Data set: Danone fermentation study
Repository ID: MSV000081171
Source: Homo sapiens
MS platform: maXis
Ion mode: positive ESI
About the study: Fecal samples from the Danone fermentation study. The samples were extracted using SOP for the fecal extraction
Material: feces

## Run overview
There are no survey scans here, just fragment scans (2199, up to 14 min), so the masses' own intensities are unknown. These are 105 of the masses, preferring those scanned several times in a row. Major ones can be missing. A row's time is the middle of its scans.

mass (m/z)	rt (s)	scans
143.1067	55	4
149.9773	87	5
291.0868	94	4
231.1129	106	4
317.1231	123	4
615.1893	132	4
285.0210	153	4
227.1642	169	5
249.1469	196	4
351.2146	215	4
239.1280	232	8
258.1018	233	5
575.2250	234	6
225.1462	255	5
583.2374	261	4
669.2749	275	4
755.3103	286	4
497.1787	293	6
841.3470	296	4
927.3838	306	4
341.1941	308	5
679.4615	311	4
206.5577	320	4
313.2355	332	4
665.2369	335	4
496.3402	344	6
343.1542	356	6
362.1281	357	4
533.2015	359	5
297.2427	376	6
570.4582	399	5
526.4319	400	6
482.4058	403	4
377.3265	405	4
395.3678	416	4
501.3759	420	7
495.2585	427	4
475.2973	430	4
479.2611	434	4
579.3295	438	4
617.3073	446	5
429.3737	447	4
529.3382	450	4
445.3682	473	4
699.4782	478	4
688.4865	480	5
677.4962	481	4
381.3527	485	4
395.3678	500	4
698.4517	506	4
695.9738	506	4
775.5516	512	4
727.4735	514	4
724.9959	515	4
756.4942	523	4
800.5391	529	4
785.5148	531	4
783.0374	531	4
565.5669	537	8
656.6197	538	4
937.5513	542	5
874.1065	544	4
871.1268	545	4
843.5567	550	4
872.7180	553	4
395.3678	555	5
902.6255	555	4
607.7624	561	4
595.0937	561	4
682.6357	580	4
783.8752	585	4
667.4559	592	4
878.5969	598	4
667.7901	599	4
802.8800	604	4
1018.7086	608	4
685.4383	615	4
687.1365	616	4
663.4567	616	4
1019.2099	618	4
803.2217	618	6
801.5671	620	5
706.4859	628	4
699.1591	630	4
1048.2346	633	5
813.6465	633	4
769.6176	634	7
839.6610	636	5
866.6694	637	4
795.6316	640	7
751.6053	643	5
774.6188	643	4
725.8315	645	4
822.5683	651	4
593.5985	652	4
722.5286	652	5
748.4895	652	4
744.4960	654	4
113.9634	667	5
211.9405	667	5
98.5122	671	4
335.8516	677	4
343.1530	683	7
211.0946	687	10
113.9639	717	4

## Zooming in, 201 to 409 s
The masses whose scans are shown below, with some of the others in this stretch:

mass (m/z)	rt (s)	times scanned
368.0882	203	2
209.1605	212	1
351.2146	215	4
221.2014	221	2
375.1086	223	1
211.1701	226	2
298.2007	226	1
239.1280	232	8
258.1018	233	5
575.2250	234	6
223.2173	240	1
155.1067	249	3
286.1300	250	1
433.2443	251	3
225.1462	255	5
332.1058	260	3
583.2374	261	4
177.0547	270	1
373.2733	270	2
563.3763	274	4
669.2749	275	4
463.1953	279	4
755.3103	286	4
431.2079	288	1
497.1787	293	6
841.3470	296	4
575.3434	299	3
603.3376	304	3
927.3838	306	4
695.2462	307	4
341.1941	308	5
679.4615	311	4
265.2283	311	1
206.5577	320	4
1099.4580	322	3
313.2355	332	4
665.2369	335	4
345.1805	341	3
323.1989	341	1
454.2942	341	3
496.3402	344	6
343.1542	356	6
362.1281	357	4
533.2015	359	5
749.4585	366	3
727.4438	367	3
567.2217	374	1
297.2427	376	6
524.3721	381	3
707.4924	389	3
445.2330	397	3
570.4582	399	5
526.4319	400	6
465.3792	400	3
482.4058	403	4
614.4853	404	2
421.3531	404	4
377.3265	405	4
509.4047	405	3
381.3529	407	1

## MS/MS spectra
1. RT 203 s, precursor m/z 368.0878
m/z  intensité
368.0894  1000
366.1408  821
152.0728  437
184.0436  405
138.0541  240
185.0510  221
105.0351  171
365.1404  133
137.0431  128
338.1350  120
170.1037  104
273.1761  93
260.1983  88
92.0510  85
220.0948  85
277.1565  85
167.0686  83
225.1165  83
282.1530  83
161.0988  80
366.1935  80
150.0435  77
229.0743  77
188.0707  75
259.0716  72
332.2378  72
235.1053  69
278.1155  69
Ion formula probably C16H16F2N3O3S+.

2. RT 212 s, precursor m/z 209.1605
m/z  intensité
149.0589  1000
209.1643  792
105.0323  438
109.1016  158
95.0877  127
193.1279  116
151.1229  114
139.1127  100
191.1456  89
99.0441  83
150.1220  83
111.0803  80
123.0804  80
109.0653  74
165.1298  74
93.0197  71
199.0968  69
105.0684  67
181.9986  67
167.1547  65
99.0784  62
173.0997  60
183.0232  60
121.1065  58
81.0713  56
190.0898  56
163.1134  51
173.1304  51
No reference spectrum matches. No formula scored well.

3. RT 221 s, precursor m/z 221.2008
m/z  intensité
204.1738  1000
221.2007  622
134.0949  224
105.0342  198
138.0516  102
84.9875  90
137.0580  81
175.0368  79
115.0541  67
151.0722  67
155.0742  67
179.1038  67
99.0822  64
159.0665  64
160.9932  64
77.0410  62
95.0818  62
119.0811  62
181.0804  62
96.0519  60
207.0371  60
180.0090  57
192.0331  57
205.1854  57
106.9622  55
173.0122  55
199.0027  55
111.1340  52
Ion formula C14H25N2+; adduct and structure open.
Annotated peaks: m/z 115.0541 C9H7+; m/z 204.1738 C14H22N+ loss of NH3; m/z 221.2007 precursor

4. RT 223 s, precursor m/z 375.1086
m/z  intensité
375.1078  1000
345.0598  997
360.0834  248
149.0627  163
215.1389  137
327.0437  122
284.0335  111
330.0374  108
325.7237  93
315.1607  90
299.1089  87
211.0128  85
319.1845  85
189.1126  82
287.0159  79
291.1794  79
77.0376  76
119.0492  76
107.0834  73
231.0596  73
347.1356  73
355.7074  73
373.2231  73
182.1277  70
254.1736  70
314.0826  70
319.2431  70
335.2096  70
Ion C19H19O8+, likely [M+H]+ of C19H18O8; structure open.
Annotated peaks: m/z 77.0376 C6H5+; m/z 119.0492 C8H7O+; m/z 345.0598 C17H13O8+ loss of C2H6; m/z 360.0834 C18H16O8+•; m/z 375.1078 precursor

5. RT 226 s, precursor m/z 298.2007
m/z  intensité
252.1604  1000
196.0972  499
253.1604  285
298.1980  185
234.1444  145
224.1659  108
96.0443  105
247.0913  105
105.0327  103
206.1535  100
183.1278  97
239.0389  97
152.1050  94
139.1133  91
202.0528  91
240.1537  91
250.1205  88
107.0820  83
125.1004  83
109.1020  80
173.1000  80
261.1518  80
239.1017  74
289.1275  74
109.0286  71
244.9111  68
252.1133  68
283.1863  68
Ion formula C16H28NO4+; adduct and structure open.
Annotated peaks: m/z 96.0443 C5H6NO+; m/z 105.0327 C7H5O+; m/z 109.0286 C6H5O2+ loss of C10H23NO2; m/z 196.0972 C10H14NO3+ loss of C6H14O; m/z 206.1535 C13H20NO+ loss of C3H8O3; m/z 252.1604 C14H22NO3+ loss of C2H6O; m/z 298.1980 precursor

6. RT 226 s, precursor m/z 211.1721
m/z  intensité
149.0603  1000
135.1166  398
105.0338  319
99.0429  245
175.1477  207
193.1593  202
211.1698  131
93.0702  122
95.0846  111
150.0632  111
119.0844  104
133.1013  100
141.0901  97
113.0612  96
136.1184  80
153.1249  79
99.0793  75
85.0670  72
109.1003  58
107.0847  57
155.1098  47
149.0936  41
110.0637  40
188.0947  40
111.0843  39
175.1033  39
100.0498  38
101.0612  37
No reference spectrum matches. No formula scored well.

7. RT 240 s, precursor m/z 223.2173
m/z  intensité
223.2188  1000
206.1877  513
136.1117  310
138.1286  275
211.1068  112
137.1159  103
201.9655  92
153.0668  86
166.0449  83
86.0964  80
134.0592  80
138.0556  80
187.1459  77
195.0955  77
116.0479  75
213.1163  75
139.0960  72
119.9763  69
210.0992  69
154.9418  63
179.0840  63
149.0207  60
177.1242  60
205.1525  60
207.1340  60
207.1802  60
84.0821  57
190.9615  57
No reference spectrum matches. No formula scored well. Small ions: 136.1117 C9H14N+, 86.0964 C5H12N+. Commonly read as 86.0964 (leucine or isoleucine immonium), though other structures fit.

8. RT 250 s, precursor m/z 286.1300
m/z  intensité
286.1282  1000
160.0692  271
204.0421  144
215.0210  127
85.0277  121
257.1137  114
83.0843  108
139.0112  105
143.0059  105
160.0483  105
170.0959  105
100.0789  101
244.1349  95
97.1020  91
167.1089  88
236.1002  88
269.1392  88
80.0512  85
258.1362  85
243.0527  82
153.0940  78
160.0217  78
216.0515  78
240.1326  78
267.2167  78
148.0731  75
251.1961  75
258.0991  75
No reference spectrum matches. No formula scored well. Precursor loses C2H4 to 258.0991. Small ions: 170.0959 C12H12N+, 85.0277 C4H5O2+.

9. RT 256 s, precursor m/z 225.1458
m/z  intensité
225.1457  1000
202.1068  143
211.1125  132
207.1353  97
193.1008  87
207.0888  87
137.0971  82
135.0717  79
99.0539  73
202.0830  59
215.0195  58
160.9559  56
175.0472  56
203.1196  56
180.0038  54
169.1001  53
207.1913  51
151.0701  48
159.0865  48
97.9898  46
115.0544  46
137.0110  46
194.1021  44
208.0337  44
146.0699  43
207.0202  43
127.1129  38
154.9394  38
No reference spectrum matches. No formula scored well. Precursor loses H2O to 207.1353.

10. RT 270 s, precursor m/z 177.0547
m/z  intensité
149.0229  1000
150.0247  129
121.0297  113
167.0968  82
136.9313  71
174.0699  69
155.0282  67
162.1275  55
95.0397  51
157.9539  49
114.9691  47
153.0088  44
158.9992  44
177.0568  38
Ion formula C10H9O3+; adduct and structure open. This scan alone may not settle the call.
Annotated peaks: m/z 149.0229 C8H5O3+ loss of C2H4
Structure candidates for C10H10O4 [M+H-H2O]+, most likely first: Monoethyl phthalate, CCOC(=O)c1ccccc1C(=O)O: 32%; not listed: 68%

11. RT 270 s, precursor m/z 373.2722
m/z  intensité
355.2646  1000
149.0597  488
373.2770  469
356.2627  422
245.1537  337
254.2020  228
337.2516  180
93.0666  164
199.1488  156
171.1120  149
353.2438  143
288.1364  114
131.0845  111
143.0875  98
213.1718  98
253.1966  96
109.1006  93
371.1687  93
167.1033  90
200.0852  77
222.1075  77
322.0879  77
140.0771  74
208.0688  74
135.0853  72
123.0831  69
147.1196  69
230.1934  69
Ion formula probably C24H37O3+.
Annotated peaks: m/z 109.1006 C8H13+; m/z 131.0845 C10H11+; m/z 149.0597 C9H9O2+; m/z 199.1488 C15H19+ loss of C9H18O3; m/z 245.1537 C16H21O2+ loss of C8H16O; m/z 254.2020 C19H26+•; m/z 337.2516 C24H33O+ loss of 2 H2O; m/z 355.2646 C24H35O2+ loss of H2O; m/z 373.2770 precursor

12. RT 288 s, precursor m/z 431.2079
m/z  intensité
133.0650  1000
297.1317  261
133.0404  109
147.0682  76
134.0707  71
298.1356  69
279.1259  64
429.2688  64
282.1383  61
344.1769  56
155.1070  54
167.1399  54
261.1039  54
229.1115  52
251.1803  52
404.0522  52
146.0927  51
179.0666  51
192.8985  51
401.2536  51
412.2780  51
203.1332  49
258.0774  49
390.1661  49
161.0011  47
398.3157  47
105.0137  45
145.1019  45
Ion formula probably C24H31O7+. This scan alone may not settle the call.
Annotated peaks: m/z 133.0650 C9H9O+; m/z 145.1019 C11H13+; m/z 155.1070 C9H15O2+; m/z 251.1803 C19H23+ loss of C5H8O7; m/z 297.1317 C15H21O6+ loss of C9H10O

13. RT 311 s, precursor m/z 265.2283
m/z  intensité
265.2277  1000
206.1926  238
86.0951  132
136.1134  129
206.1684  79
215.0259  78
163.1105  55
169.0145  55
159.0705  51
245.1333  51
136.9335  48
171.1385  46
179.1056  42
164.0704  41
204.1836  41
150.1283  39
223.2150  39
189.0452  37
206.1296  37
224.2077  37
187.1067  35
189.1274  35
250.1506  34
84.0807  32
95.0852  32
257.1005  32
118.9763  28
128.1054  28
Ion formula probably C16H29N2O+. This scan alone may not settle the call.

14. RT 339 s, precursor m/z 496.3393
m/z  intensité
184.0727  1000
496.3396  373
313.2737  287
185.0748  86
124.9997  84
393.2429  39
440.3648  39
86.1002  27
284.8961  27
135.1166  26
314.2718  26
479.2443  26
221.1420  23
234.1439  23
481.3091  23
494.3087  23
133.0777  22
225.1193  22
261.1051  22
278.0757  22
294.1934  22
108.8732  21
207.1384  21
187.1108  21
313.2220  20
Ion formula C24H51NO7P+; adduct and structure open. Likely class: Glycerophospholipids.
Annotated peaks: m/z 124.9997 C2H6O4P+; m/z 184.0727 C5H15NO4P+; m/z 313.2737 C19H37O3+ loss of C5H14NO4P; m/z 496.3396 precursor

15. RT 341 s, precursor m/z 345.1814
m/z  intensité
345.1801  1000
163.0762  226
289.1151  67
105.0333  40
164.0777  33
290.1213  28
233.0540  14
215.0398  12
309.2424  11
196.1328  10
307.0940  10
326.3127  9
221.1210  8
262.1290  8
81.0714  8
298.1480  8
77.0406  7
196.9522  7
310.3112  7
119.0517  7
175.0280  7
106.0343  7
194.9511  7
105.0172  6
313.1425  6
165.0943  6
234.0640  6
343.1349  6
Ion formula C19H25N2O4+; adduct and structure open. This scan alone may not settle the call.

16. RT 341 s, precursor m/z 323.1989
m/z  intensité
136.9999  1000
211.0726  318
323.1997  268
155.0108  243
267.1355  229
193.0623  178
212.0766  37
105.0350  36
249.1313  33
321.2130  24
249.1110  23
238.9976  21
Likely butyl 3-dibutoxyphosphorylpropanoate, CCCCOC(=O)CCP(=O)(OCCCC)OCCCC (C15H31O5P, [M+H]+).
Annotated peaks: m/z 136.9999 C3H6O4P+ loss of C12H26O; m/z 155.0108 C3H8O5P+ loss of C12H24; m/z 193.0623 C7H14O4P+ loss of C8H18O; m/z 211.0726 C7H16O5P+ loss of C8H16; m/z 267.1355 C11H24O5P+ loss of C4H8; m/z 323.1997 precursor
Structure candidates for C15H31O5P [M+H]+, most likely first: butyl 3-dibutoxyphosphorylpropanoate, CCCCOC(=O)CCP(=O)(OCCCC)OCCCC: 71%; not listed: 29%

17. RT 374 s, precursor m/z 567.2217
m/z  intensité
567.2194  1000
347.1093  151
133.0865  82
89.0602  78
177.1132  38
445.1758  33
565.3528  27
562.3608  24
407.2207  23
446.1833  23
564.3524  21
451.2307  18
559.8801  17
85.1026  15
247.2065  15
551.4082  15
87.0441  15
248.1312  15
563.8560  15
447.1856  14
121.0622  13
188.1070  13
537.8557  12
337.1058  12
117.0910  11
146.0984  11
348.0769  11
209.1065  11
[M+Na]+ of C29H36O10; a weak lead is 10-Deacetylbaccatin III, CC(=O)OC12COC1CC(O)C1(C)C(=O)C(O)C3=C(C)C(O)CC(O)(C(OC(=O)c4ccccc4)C21)C3(C)C or something close to it.
Annotated peaks: m/z 87.0441 C4H7O2+; m/z 89.0602 C4H9O2+; m/z 117.0910 C6H13O2+; m/z 121.0622 C6H10NaO+; m/z 133.0865 C6H13O3+; m/z 247.2065 C17H27O+; m/z 347.1093 C16H20NaO7+; m/z 567.2194 precursor
Structure candidates for C29H36O10 [M+Na]+, most likely first: 10-Deacetylbaccatin III, CC(=O)OC12COC1CC(O)C1(C)C(=O)C(O)C3=C(C)C(O)CC(O)(C(OC(=O)c4ccccc4)C21)C3(C)C: 49%; C=C(C)C12OC3(C)OC1C1C(O)C(C)(O)C(O)C4(O)C(O)C(C)=CC4C1(O3)C(C)C2OC(=O)c1ccccc1: 5%; not listed: 46%

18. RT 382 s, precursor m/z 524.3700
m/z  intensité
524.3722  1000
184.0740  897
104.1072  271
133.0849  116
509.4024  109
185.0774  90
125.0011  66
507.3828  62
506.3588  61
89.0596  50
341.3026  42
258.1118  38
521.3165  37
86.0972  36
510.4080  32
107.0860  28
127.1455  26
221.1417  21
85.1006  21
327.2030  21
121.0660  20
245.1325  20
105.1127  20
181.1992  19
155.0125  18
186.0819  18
Fragments are those of a lysophosphatidylcholine. Mass fits LPC 18:0, C26H54NO7P, as [M+H]+.
Annotated peaks: m/z 104.1072 C5H14NO+; m/z 184.0740 C5H15NO4P+; m/z 341.3026 C21H41O3+ loss of C5H14NO4P; m/z 506.3588 C26H53NO6P+ loss of H2O; m/z 524.3722 precursor

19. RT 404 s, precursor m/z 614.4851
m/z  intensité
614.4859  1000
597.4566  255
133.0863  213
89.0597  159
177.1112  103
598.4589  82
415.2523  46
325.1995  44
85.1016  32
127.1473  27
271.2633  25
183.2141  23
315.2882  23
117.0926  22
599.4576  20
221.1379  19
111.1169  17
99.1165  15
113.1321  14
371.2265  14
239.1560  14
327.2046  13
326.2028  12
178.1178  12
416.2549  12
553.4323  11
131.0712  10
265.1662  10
[M+NH4]+ of C31H64O10; a weak lead is CCCCCCCCCCCCCOCCOCCOCCOCCOCCOCCOCCOCCOCCO or something close to it. Likely class: Organooxygen compounds.
Annotated peaks: m/z 85.1016 C6H13+; m/z 89.0597 C4H9O2+; m/z 99.1165 C7H15+; m/z 111.1169 C8H15+; m/z 113.1321 C8H17+; m/z 127.1473 C9H19+; m/z 133.0863 C6H13O3+; m/z 177.1112 C8H17O4+; m/z 221.1379 C10H21O5+; m/z 271.2633 C17H35O2+; m/z 315.2882 C19H39O3+; m/z 325.1995 C18H29O5+; m/z 371.2265 C16H35O9+; m/z 415.2523 C18H39O10+ loss of C13H29N; m/z 553.4323 C29H61O9+ loss of C2H7NO; m/z 597.4566 C31H65O10+ loss of NH3; m/z 614.4859 precursor
Structure candidates for C31H64O10 [M+NH4]+, most likely first: CCCCCCCCCCCCCOCCOCCOCCOCCOCCOCCOCCOCCOCCO: 37%; CC(C)CCCCCCCCCCOCCOCCOCCOCCOCCOCCOCCOCCOCCO: 6%; CCCCCCCCCCC(C)COCCOCCOCCOCCOCCOCCOCCOCCOCCO: 4%; not listed: 53%

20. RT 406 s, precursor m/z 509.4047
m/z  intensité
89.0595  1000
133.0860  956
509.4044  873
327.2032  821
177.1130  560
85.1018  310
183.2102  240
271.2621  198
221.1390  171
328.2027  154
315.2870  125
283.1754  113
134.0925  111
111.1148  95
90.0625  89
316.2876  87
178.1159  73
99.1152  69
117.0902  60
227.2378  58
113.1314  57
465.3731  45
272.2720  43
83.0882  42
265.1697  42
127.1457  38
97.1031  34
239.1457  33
Ion C27H57O8+, likely [M+H]+ of C27H56O8; structure open.
Annotated peaks: m/z 85.1018 C6H13+; m/z 113.1314 C8H17+; m/z 117.0902 C6H13O2+; m/z 183.2102 C13H27+; m/z 227.2378 C15H31O+; m/z 271.2621 C17H35O2+; m/z 283.1754 C12H27O7+; m/z 509.4044 precursor
Structure candidates for C27H56O8 [M+H]+, most likely first: CCCCCCCCCCCCCOCCOCCOCCOCCOCCOCCOCCO: 27%; CC(C)CCCCCCCCCCOCCOCCOCCOCCOCCOCCOCCO: 11%; not listed: 62%

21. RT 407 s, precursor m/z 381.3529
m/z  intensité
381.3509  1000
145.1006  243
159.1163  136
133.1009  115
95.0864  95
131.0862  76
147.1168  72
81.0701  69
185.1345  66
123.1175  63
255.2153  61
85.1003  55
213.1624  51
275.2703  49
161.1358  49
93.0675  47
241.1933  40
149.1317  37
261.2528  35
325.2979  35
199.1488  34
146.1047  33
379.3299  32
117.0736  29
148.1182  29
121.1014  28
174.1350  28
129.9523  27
Ion formula probably C28H45+. This scan alone may not settle the call.
Annotated peaks: m/z 81.0701 C6H9+; m/z 85.1003 C6H13+; m/z 121.1014 C9H13+; m/z 123.1175 C9H15+; m/z 131.0862 C10H11+; m/z 133.1009 C10H13+; m/z 145.1006 C11H13+; m/z 147.1168 C11H15+; m/z 149.1317 C11H17+; m/z 159.1163 C12H15+; m/z 199.1488 C15H19+ loss of C13H26; m/z 213.1624 C16H21+ loss of C12H24; m/z 381.3509 precursor

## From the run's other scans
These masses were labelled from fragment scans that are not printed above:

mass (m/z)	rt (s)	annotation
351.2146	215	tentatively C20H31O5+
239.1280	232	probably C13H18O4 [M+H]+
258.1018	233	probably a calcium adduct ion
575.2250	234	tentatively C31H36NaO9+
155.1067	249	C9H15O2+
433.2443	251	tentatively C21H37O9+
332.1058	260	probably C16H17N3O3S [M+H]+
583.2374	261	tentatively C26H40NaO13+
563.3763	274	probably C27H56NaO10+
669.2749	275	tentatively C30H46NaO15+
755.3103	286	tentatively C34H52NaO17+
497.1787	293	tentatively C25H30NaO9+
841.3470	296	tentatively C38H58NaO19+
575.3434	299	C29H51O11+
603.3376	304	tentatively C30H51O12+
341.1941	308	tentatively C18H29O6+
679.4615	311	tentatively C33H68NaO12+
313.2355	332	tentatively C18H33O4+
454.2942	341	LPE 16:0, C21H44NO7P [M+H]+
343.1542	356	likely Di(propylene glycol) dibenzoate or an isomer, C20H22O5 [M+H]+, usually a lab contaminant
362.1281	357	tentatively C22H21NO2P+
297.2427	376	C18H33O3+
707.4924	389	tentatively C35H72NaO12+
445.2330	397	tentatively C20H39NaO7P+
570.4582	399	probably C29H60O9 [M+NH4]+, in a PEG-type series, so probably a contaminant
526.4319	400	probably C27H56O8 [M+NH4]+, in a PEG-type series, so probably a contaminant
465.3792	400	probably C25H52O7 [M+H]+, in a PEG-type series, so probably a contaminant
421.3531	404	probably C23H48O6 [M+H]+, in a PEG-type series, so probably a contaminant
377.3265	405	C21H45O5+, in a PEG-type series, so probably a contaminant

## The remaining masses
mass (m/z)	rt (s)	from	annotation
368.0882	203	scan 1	tentatively C16H16F2N3O3S+
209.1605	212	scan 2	unknown
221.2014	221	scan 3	C14H25N2+
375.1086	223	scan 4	probably C19H18O8 [M+H]+
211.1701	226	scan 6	unknown
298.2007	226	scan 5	C16H28NO4+
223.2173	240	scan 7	unknown
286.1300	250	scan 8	unknown
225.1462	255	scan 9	unknown
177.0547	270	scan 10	probably C10H9O3+
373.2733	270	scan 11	tentatively C24H37O3+
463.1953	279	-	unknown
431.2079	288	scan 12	tentatively C24H31O7+
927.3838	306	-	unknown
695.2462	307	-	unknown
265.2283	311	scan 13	tentatively C16H29N2O+
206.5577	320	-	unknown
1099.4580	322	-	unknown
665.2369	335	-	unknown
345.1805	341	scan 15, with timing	probably C19H25N2O4+, though it may just be [M+Na]+ of the molecule that gives 323.1989 (likely butyl 3-dibutoxyphosphorylpropanoate), usually a lab contaminant
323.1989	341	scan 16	likely butyl 3-dibutoxyphosphorylpropanoate, C15H31O5P [M+H]+, usually a lab contaminant
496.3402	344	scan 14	C24H51NO7P+
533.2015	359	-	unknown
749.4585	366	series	likely a PEG-type polymer or detergent, in a series with steps of C2H4O
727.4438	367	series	likely a PEG-type polymer or detergent, in a series with steps of C2H4O
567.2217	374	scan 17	tentatively 10-Deacetylbaccatin III or an isomer, C29H36O10 [M+Na]+
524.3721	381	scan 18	LPC 18:0, C26H54NO7P [M+H]+
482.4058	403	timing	probably [M+NH4]+ of the molecule that gives 465.3792 (C25H52O7), in a PEG-type series, so probably a contaminant
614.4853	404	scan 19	tentatively CCCCCCCCCCCCCOCCOCCOCCOCCOCCOCCOCCOCCOCCO or an isomer, C31H64O10 [M+NH4]+, usually a lab contaminant
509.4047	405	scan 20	probably C27H56O8 [M+H]+, in a PEG-type series, so probably a contaminant
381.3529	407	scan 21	tentatively C28H45+

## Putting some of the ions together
- At 400 s, 2 masses probably come from one molecule, C25H52O7, in a PEG-type series, so probably a contaminant: 465.3792 [M+H]+ and 482.4058 [M+NH4]+.